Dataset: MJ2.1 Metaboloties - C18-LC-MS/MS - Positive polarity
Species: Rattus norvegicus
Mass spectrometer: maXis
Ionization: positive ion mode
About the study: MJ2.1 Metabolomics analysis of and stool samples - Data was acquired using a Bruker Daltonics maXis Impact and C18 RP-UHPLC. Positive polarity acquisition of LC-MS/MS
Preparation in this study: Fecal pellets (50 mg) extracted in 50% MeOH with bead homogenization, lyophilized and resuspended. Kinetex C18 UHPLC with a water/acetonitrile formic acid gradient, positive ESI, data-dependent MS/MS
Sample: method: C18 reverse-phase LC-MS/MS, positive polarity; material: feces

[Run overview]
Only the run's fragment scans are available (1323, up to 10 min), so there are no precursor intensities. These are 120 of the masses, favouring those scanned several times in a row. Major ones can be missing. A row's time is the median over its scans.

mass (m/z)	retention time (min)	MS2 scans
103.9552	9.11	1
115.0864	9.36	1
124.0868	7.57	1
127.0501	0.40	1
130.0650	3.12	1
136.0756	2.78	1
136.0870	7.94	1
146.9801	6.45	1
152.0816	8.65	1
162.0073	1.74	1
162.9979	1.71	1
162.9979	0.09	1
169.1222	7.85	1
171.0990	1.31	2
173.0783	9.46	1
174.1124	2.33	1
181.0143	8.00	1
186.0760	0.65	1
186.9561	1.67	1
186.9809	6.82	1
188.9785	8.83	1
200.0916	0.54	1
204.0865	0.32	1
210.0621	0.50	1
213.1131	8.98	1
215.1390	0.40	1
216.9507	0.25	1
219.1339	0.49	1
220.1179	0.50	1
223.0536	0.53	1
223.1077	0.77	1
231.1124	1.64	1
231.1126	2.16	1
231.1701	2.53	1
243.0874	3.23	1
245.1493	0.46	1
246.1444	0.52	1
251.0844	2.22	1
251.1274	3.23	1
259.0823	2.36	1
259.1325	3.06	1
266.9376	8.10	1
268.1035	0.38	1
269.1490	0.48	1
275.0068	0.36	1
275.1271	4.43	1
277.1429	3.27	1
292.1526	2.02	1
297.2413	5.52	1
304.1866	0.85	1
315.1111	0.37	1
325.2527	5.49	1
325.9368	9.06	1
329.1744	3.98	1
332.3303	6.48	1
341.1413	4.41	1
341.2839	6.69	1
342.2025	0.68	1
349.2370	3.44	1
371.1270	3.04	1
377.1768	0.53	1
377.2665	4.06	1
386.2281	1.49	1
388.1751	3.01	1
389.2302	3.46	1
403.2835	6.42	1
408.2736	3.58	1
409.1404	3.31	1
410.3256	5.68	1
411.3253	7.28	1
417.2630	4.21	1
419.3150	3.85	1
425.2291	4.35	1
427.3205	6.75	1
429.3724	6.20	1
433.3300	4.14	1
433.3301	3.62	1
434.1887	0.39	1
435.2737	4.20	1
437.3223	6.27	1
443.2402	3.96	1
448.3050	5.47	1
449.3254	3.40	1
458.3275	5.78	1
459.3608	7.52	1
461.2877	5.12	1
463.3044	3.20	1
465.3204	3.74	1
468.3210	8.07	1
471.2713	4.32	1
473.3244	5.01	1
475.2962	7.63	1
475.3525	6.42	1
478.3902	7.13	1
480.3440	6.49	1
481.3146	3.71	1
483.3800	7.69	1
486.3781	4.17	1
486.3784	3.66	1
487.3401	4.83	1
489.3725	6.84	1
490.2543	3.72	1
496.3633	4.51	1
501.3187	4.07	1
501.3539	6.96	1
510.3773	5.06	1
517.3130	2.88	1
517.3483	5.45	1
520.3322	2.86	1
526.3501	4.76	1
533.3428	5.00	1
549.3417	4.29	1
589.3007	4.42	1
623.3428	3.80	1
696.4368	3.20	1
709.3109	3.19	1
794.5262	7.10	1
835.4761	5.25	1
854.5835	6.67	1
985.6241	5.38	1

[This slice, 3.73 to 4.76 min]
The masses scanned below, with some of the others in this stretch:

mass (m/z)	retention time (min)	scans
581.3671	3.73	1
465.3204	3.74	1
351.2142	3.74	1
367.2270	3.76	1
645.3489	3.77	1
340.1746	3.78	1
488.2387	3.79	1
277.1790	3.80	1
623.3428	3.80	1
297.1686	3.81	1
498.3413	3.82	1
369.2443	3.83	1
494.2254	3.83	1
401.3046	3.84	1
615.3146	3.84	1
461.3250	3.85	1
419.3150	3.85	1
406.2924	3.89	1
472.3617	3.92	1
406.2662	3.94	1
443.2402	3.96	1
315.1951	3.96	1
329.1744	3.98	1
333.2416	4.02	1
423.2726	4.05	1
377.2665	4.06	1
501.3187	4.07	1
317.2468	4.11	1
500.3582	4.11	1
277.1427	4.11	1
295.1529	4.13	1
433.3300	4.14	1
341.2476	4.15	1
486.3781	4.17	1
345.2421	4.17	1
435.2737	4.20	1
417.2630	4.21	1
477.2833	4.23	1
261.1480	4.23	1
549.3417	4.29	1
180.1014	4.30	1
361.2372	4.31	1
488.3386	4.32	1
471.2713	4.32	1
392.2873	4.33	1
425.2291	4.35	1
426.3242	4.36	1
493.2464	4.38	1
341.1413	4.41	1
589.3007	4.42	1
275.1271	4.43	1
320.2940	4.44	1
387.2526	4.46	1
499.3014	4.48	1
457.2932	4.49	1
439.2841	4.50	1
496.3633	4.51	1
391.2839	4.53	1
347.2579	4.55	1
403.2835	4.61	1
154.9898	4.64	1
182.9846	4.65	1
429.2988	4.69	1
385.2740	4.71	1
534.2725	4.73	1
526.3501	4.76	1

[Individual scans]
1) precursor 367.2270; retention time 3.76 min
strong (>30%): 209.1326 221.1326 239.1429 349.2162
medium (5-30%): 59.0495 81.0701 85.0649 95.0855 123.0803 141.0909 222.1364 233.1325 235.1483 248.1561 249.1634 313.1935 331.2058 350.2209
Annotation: Ion formula probably C24H31O3+. Estimated probability 0.78.
Peak formulas, by exact mass:
- 349.2162 C24H29O2+ (loss of H2O)
- 331.2058 C24H27O+ (loss of 2 H2O)
- 249.1634 C19H21+ (loss of C5H10O3)
- 239.1429 C17H19O+ (loss of C7H12O2)
- 235.1483 C18H19+ (loss of C6H12O3)
- 233.1325 C18H17+ (loss of C6H14O3)
- 221.1326 C17H17+ (loss of C7H14O3)
- 209.1326 C16H17+ (loss of C8H14O3)
- 141.0909 C8H13O2+
- 123.0803 C8H11O+
- 95.0855 C7H11+
- 85.0649 C5H9O+
- 81.0701 C6H9+
- 59.0495 C3H7O+

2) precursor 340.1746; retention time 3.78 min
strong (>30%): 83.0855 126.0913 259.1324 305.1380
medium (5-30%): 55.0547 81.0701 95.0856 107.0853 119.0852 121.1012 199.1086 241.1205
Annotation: Ion formula probably C17H26NO6+. Estimated probability 0.76.
Peak formulas, by exact mass:
- 305.1380 C17H21O5+ (loss of H2O + NH3)
- 259.1324 C16H19O3+
- 121.1012 C9H13+
- 119.0852 C9H11+
- 107.0853 C8H11+
- 95.0856 C7H11+
- 83.0855 C6H11+
- 81.0701 C6H9+
- 55.0547 C4H7+

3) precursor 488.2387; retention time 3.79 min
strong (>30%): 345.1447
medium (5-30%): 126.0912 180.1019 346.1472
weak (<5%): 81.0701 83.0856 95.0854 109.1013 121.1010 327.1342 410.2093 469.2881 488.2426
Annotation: Ion C25H34N3O7+, likely [M+H]+ of C25H33N3O7; structure open. Estimated probability 0.79.
Peak formulas, by exact mass:
- 488.2426 precursor
- 345.1447 C18H21N2O5+ (loss of C7H13NO2)
- 327.1342 C18H19N2O4+ (loss of C7H15NO3)
- 180.1019 C10H14NO2+
- 126.0912 C7H12NO+

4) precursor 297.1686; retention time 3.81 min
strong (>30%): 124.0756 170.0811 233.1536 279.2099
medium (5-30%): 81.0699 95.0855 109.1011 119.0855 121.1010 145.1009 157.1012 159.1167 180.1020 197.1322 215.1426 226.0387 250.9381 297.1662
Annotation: The ion is C16H25O5+. Estimated probability 0.92.
Peak formulas, by exact mass:
- 297.1662 precursor
- 233.1536 C15H21O2+ (loss of CH2O2 + H2O)
- 215.1426 C15H19O+
- 197.1322 C15H17+
- 159.1167 C12H15+ (loss of C4H10O5)
- 157.1012 C12H13+
- 145.1009 C11H13+ (loss of C5H12O5)
- 121.1010 C9H13+ (loss of C7H12O5)
- 119.0855 C9H11+ (loss of C7H14O5)
- 109.1011 C8H13+ (loss of C8H12O5)
- 95.0855 C7H11+
- 81.0699 C6H9+

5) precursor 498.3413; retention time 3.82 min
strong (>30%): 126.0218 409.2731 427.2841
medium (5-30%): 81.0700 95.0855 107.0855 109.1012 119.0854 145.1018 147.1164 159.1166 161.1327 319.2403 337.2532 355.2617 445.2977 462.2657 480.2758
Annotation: Ion formula probably C27H48NO7+. Estimated probability 0.53.
Peak formulas, by exact mass:
- 427.2841 C27H39O4+
- 409.2731 C27H37O3+
- 355.2617 C24H35O2+
- 337.2532 C24H33O+
- 161.1327 C12H17+
- 159.1166 C12H15+
- 147.1164 C11H15+
- 145.1018 C11H13+
- 119.0854 C9H11+
- 109.1012 C8H13+
- 107.0855 C8H11+
- 95.0855 C7H11+
- 81.0700 C6H9+

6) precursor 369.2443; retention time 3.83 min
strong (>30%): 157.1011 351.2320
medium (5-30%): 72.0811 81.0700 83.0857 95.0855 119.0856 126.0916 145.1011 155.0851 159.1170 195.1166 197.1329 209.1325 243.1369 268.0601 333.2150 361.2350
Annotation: The ion is C24H33O3+. Estimated probability 1.00.
Peak formulas, by exact mass:
- 351.2320 C24H31O2+ (loss of H2O)
- 243.1369 C16H19O2+ (loss of C8H14O)
- 209.1325 C16H17+ (loss of C8H16O3)
- 197.1329 C15H17+ (loss of C9H16O3)
- 195.1166 C15H15+ (loss of C9H18O3)
- 159.1170 C12H15+
- 157.1011 C12H13+
- 155.0851 C12H11+
- 145.1011 C11H13+
- 119.0856 C9H11+
- 95.0855 C7H11+
- 83.0857 C6H11+
- 81.0700 C6H9+

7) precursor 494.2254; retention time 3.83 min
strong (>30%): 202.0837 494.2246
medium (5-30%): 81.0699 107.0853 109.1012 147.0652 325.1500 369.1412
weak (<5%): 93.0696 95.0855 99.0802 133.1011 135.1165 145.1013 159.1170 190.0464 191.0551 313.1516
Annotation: Small ions: 159.1170 C12H15+, 147.0652 C6H11O4+, 109.1012 C8H13+, 107.0853 C8H11+, 99.0802 C6H11O+, 95.0855 C7H11+, 81.0699 C6H9+. No confident formula. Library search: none.

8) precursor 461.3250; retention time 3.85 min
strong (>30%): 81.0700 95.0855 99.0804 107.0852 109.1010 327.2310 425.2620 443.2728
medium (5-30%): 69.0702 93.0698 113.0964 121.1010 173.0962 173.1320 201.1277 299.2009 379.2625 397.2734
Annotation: The ion is C28H45O5+. Estimated probability 1.00.
Peak formulas, by exact mass:
- 397.2734 C26H37O3+
- 379.2625 C26H35O2+
- 327.2310 C22H31O2+ (loss of C6H14O3)
- 299.2009 C20H27O2+ (loss of C8H18O3)
- 201.1277 C14H17O+
- 173.1320 C13H17+
- 173.0962 C12H13O+
- 121.1010 C9H13+
- 113.0964 C7H13O+
- 109.1010 C8H13+
- 107.0852 C8H11+
- 99.0804 C6H11O+
- 95.0855 C7H11+
- 93.0698 C7H9+
- 81.0700 C6H9+
- 69.0702 C5H9+

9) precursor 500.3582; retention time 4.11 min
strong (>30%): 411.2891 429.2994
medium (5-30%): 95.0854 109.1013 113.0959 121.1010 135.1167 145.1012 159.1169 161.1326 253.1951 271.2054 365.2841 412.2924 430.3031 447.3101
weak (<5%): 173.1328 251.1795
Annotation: [M+NH4]+ of C27H46O7; a weak lead is CC(CCC(=O)C(O)C(O)CO)C1CCC2C3C(O)CC4CC(O)CCC4(C)C3CC(O)C12C or something close to it. Estimated probability 0.50.
Peak formulas, by exact mass:
- 447.3101 C27H43O5+ (loss of 2 H2O + NH3)
- 429.2994 C27H41O4+
- 411.2891 C27H39O3+
- 365.2841 C26H37O+
- 271.2054 C19H27O+
- 253.1951 C19H25+
- 251.1795 C19H23+
- 173.1328 C13H17+
- 161.1326 C12H17+
- 159.1169 C12H15+
- 145.1012 C11H13+
- 135.1167 C10H15+
- 121.1010 C9H13+
- 113.0959 C7H13O+
- 109.1013 C8H13+
- 95.0854 C7H11+

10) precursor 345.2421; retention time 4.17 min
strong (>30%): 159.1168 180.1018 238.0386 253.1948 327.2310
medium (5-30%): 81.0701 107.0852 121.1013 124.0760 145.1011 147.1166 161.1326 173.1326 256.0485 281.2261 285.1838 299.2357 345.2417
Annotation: The ion is C22H33O3+. Estimated probability 1.00.
Structure candidates, most likely first:
- Dinorhyocholic acid, CC(C(=O)O)C1CCC2C3C(O)C(O)C4CC(O)CCC4(C)C3CCC12C as [M+H-2H2O]+ (0.17)
- CC1C(=O)OC2CC3C4CCC5CC6OC6CC5(C)C4CCC3(C)C21 as [M+H]+ (0.09)
- CC1C(=O)OC2CC3C4CCC5CC(O)C(O)CC5(C)C4CCC3(C)C21 as [M+H-H2O]+ (0.07)
- CC(C(=O)O)C1CCC2C3CC(=O)C45CC4CCC5(C)C3CCC12C as [M+H]+ (0.04)
- CC1C(=O)OC2CC3C4CCC5CC(=O)CCC5(C)C4CCC3(C)C21 as [M+H]+ (0.04)
- something else (0.59)
Peak formulas, by exact mass:
- 345.2417 precursor
- 327.2310 C22H31O2+ (loss of H2O)
- 299.2357 C21H31O+ (loss of CH2O2)
- 285.1838 C19H25O2+ (loss of C3H8O)
- 281.2261 C21H29+ (loss of CH2O2 + H2O)
- 253.1948 C19H25+ (loss of C3H8O3)
- 173.1326 C13H17+ (loss of C9H16O3)
- 161.1326 C12H17+ (loss of C10H16O3)
- 159.1168 C12H15+ (loss of C10H18O3)
- 147.1166 C11H15+ (loss of C11H18O3)
- 145.1011 C11H13+
- 121.1013 C9H13+
- 107.0852 C8H11+
- 81.0701 C6H9+

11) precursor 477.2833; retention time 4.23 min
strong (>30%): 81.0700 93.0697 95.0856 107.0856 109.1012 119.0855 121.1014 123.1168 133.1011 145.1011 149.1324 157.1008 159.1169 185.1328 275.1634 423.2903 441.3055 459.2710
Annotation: Losses from the precursor: HCl to 441.3055. Small ions: 159.1169 C12H15+, 157.1008 C12H13+, 149.1324 C11H17+, 145.1011 C11H13+, 133.1011 C10H13+, 123.1168 C9H15+, 121.1014 C9H13+, 119.0855 C9H11+, 109.1012 C8H13+, 107.0856 C8H11+, 95.0856 C7H11+, 93.0697 C7H9+, 81.0700 C6H9+. No confident formula. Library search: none.

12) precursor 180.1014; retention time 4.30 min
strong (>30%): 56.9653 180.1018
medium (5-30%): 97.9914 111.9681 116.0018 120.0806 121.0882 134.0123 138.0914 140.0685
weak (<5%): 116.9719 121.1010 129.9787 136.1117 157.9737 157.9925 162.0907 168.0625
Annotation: The ion is C10H14NO2+.

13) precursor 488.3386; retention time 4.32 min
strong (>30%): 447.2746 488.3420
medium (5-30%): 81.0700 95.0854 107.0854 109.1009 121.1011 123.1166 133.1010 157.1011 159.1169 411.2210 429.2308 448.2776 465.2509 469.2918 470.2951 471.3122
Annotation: Losses from the precursor: NH3 to 471.3122. Small ions: 159.1169 C12H15+, 157.1011 C12H13+, 133.1010 C10H13+, 123.1166 C9H15+, 121.1011 C9H13+, 109.1009 C8H13+, 107.0854 C8H11+, 95.0854 C7H11+, 81.0700 C6H9+. No confident formula. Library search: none.

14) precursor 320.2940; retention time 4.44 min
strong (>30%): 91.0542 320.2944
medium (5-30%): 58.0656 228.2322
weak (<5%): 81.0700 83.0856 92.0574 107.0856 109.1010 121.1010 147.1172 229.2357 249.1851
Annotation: Ion C21H38NO+, likely [M]+ of C21H38NO; structure open. Estimated probability 0.94.
Structure candidates for C21H38NO [M]+, most likely first:
- benzyl-(12-hydroxydodecyl)-dimethylazanium, C[N+](C)(CCCCCCCCCCCCO)Cc1ccccc1 (0.48)
- benzyl-(2-hydroxydodecyl)-dimethylazanium, CCCCCCCCCCC(O)C[N+](C)(C)Cc1ccccc1 (0.12)
- benzyl-(11-hydroxydodecyl)-dimethylazanium, CC(O)CCCCCCCCCC[N+](C)(C)Cc1ccccc1 (0.10)
- something else (0.30)
Peak formulas, by exact mass:
- 320.2944 precursor
- 228.2322 C14H30NO+ (loss of C7H8)
- 109.1010 C8H13+
- 91.0542 C7H7+
- 58.0656 C3H8N+

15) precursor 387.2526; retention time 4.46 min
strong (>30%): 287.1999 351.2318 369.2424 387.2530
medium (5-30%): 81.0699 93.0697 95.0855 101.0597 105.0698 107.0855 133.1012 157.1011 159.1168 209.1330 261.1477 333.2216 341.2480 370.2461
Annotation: The ion is C24H35O4+. Estimated probability 1.00.
Peak formulas, by exact mass:
- 387.2530 precursor
- 369.2424 C24H33O3+ (loss of H2O)
- 351.2318 C24H31O2+ (loss of 2 H2O)
- 341.2480 C23H33O2+ (loss of CH2O2)
- 333.2216 C24H29O+ (loss of 3 H2O)
- 287.1999 C19H27O2+ (loss of C5H8O2)
- 261.1477 C16H21O3+ (loss of C8H14O)
- 209.1330 C16H17+ (loss of C8H18O4)
- 159.1168 C12H15+
- 157.1011 C12H13+
- 133.1012 C10H13+
- 107.0855 C8H11+
- 105.0698 C8H9+
- 101.0597 C5H9O2+
- 95.0855 C7H11+
- 93.0697 C7H9+
- 81.0699 C6H9+

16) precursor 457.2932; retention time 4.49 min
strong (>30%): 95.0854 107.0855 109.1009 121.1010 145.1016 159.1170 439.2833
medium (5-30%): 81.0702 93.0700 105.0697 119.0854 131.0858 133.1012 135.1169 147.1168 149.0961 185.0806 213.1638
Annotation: Level 3: related to the [M+H]+ ion of Bufalin, CC12CCC(O)CC1CCC1C2CCC2(C)C(c3ccc(=O)oc3)CCC12O, with +C4H6O (+70.0419 Da). Ion C28H41O5+, neutral C28H40O5. The scaffold is a hypothesis.
Peak formulas, by exact mass:
- 439.2833 C28H39O4+ (loss of H2O)
- 159.1170 C12H15+
- 149.0961 C10H13O+
- 147.1168 C11H15+
- 145.1016 C11H13+
- 135.1169 C10H15+
- 133.1012 C10H13+
- 131.0858 C10H11+
- 121.1010 C9H13+
- 119.0854 C9H11+
- 109.1009 C8H13+
- 107.0855 C8H11+
- 105.0697 C8H9+
- 95.0854 C7H11+
- 93.0700 C7H9+
- 81.0702 C6H9+

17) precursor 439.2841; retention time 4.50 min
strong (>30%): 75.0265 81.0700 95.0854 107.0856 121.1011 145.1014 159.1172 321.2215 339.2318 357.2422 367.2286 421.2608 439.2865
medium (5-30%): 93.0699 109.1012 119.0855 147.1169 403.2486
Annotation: Appears at about the same time as scan 16, and the two masses fit one molecule, C28H40O5, as [M+H]+ there and [M+H-H2O]+ here. The ion is then C28H39O4+.
Peak formulas, by exact mass:
- 439.2865 precursor
- 357.2422 C23H33O3+ (loss of C5H6O)
- 339.2318 C23H31O2+ (loss of C5H8O2)
- 321.2215 C23H29O+ (loss of C5H10O3)
- 159.1172 C12H15+
- 147.1169 C11H15+
- 145.1014 C11H13+
- 121.1011 C9H13+
- 119.0855 C9H11+
- 109.1012 C8H13+
- 107.0856 C8H11+
- 95.0854 C7H11+
- 93.0699 C7H9+
- 81.0700 C6H9+

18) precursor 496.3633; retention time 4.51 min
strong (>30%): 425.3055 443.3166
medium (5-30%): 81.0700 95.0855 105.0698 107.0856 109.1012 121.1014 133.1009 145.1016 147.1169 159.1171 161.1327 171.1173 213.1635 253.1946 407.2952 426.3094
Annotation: Level 3: related to the [M+NH4]+ ion of trihydroxycholestanoic acid, CC(CCCC(C)C1CCC2C3C(O)CC4CC(O)CCC4(C)C3CC(O)C12C)C(=O)O, with +CO (+27.9949 Da). Likely C28H46O6, observed as [M+NH4]+. Treat the relationship as a lead only.
Peak formulas, by exact mass:
- 443.3166 C28H43O4+ (loss of 2 H2O + NH3)
- 425.3055 C28H41O3+
- 407.2952 C28H39O2+
- 253.1946 C19H25+
- 213.1635 C16H21+
- 171.1173 C13H15+
- 161.1327 C12H17+
- 159.1171 C12H15+
- 147.1169 C11H15+
- 145.1016 C11H13+
- 133.1009 C10H13+
- 121.1014 C9H13+
- 109.1012 C8H13+
- 107.0856 C8H11+
- 105.0698 C8H9+
- 95.0855 C7H11+
- 81.0700 C6H9+

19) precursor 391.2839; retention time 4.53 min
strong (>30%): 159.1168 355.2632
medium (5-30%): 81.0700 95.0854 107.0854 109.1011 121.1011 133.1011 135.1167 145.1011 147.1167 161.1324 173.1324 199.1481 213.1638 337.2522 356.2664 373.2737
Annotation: Ion C24H39O4+, likely [M+H]+ of C24H38O4; structure open. Estimated probability 0.81.
Structure candidates for C24H38O4 [M+H]+, most likely first:
- CC(CCC(=O)O)C1CCC2C3CC(=O)C4CC(O)CCC4(C)C3CCC12C (0.09)
- 3beta,7beta-Dihydroxychol-5-en-24-oic Acid, CC(CCC(=O)O)C1CCC2C3C(O)C=C4CC(O)CCC4(C)C3CCC12C (0.05)
- something else (0.86)
Peak formulas, by exact mass:
- 373.2737 C24H37O3+ (loss of H2O)
- 355.2632 C24H35O2+ (loss of 2 H2O)
- 337.2522 C24H33O+ (loss of 3 H2O)
- 213.1638 C16H21+ (loss of C8H18O4)
- 199.1481 C15H19+ (loss of C9H20O4)
- 173.1324 C13H17+
- 161.1324 C12H17+
- 159.1168 C12H15+
- 147.1167 C11H15+
- 145.1011 C11H13+
- 135.1167 C10H15+
- 133.1011 C10H13+
- 121.1011 C9H13+
- 109.1011 C8H13+
- 107.0854 C8H11+
- 95.0854 C7H11+
- 81.0700 C6H9+

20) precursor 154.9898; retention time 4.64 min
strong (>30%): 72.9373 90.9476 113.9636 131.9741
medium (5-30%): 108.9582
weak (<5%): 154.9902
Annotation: Reads as inorganic or metal-containing ion. Estimated probability 0.80.

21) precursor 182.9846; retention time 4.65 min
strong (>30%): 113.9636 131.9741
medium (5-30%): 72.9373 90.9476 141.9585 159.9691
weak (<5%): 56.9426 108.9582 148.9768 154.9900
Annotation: Reads as inorganic or metal-containing ion. Estimated probability 0.80.

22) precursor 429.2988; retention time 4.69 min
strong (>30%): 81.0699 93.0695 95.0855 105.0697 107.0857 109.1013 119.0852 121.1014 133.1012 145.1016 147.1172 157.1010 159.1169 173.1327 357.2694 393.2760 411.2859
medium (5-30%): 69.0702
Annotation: The ion is C27H41O4+. Estimated probability 1.00.
Peak formulas, by exact mass:
- 173.1327 C13H17+
- 159.1169 C12H15+
- 157.1010 C12H13+
- 147.1172 C11H15+
- 145.1016 C11H13+
- 133.1012 C10H13+
- 121.1014 C9H13+
- 119.0852 C9H11+
- 109.1013 C8H13+
- 107.0857 C8H11+
- 105.0697 C8H9+
- 95.0855 C7H11+
- 93.0695 C7H9+
- 81.0699 C6H9+
- 69.0702 C5H9+

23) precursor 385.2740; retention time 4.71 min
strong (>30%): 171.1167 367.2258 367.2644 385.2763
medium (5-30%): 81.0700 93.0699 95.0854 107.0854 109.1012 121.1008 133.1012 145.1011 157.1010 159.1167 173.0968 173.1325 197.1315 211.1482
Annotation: Losses from the precursor: H2O to 367.2644. Small ions: 173.1325 C13H17+, 171.1167 C13H15+, 159.1167 C12H15+, 157.1010 C12H13+, 145.1011 C11H13+, 133.1012 C10H13+, 121.1008 C9H13+, 109.1012 C8H13+, 107.0854 C8H11+, 95.0854 C7H11+, 93.0699 C7H9+, 81.0700 C6H9+. No confident formula. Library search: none.

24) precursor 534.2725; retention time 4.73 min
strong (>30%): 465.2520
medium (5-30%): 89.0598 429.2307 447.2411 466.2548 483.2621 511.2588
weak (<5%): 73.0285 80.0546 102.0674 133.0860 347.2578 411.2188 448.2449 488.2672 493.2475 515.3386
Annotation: Formula candidates: C25H44NO9S+ 0.87. If right, neutral C25H43NO9S, [M+H]+. If C25H44NO9S+: fragment formulas: 493.2475 C23H41O9S+, 465.2520 C22H41O8S+, 447.2411 C22H39O7S+, 429.2307 C22H37O6S+, 89.0598 C4H9O2+. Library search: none.

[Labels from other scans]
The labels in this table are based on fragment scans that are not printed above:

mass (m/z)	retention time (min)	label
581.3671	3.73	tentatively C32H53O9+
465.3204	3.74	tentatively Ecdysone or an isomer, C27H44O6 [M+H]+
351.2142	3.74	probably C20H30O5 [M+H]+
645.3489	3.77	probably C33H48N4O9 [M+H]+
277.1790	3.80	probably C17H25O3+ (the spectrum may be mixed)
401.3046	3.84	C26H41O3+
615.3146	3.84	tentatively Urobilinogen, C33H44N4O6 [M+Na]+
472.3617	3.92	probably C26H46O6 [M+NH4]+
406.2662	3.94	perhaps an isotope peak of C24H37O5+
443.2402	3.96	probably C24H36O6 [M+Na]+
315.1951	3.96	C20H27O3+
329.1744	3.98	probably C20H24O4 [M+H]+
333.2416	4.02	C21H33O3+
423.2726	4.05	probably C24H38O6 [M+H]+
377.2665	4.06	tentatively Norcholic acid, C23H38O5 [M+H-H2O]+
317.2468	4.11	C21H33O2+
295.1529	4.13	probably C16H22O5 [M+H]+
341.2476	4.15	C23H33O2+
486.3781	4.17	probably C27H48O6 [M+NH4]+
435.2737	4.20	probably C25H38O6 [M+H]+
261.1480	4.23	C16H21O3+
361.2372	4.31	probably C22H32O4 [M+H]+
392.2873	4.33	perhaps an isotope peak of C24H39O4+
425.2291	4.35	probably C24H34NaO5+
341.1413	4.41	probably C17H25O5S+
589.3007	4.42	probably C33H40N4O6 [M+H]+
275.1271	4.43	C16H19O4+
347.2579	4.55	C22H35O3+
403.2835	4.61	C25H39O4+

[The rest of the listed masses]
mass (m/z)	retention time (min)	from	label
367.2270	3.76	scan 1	tentatively C24H31O3+
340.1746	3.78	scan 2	tentatively C17H26NO6+
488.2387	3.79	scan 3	probably C25H33N3O7 [M+H]+
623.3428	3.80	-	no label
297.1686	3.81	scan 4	C16H25O5+
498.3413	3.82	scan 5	tentatively C27H48NO7+
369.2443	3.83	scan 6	C24H33O3+
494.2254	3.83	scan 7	no label
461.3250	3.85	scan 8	C28H45O5+
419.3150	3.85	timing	probably [M+H-2H2O]+ of the molecule that gives 472.3617 (C26H46O6)
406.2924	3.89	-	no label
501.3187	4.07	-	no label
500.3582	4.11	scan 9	tentatively CC(CCC(=O)C(O)C(O)CO)C1CCC2C3C(O)CC4CC(O)CCC4(C)C3CC(O)C12C or an isomer, C27H46O7 [M+NH4]+
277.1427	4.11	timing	probably [M+H-H2O]+ of the molecule that gives 295.1529 (C16H22O5)
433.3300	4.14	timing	probably [M+H-2H2O]+ of the molecule that gives 486.3781 (C27H48O6)
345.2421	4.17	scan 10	C22H33O3+
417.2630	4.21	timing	probably [M+H-H2O]+ of the molecule that gives 435.2737 (C25H38O6)
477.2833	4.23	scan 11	no label
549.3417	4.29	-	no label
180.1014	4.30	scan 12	probably C10H14NO2+
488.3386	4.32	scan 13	no label
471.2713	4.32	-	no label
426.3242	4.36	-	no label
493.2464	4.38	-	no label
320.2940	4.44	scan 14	probably C21H38NO [M]+
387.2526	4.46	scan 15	C24H35O4+
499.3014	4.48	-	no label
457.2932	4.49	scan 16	probably C28H40O5 [M+H]+
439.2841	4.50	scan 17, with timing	probably [M+H-H2O]+ of the molecule that gives 457.2932 (C28H40O5)
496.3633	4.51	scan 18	probably C28H46O6 [M+NH4]+
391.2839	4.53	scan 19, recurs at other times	probably C24H38O4 [M+H]+ (perhaps background, or a peak's tail)
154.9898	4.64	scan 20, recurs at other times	probably an inorganic or metal-containing ion (perhaps background, or a peak's tail)
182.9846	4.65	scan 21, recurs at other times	probably an inorganic or metal-containing ion (perhaps background, or a peak's tail)
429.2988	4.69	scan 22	C27H41O4+
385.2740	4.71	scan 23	no label
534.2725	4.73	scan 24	no label
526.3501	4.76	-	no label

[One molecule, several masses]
- At 3.92 min, 2 masses probably come from one molecule, C26H46O6: 472.3617 [M+NH4]+ and 419.3150 [M+H-2H2O]+.
- At 4.13 min, 2 masses probably come from one molecule, C16H22O5: 295.1529 [M+H]+ and 277.1427 [M+H-H2O]+.
- At 4.17 min, 2 masses probably come from one molecule, C27H48O6: 486.3781 [M+NH4]+ and 433.3300 [M+H-2H2O]+.
- At 4.20 min, 2 masses probably come from one molecule, C25H38O6: 435.2737 [M+H]+ and 417.2630 [M+H-H2O]+.
- At 4.49 min, 2 masses probably come from one molecule, C28H40O5: 457.2932 [M+H]+ and 439.2841 [M+H-H2O]+.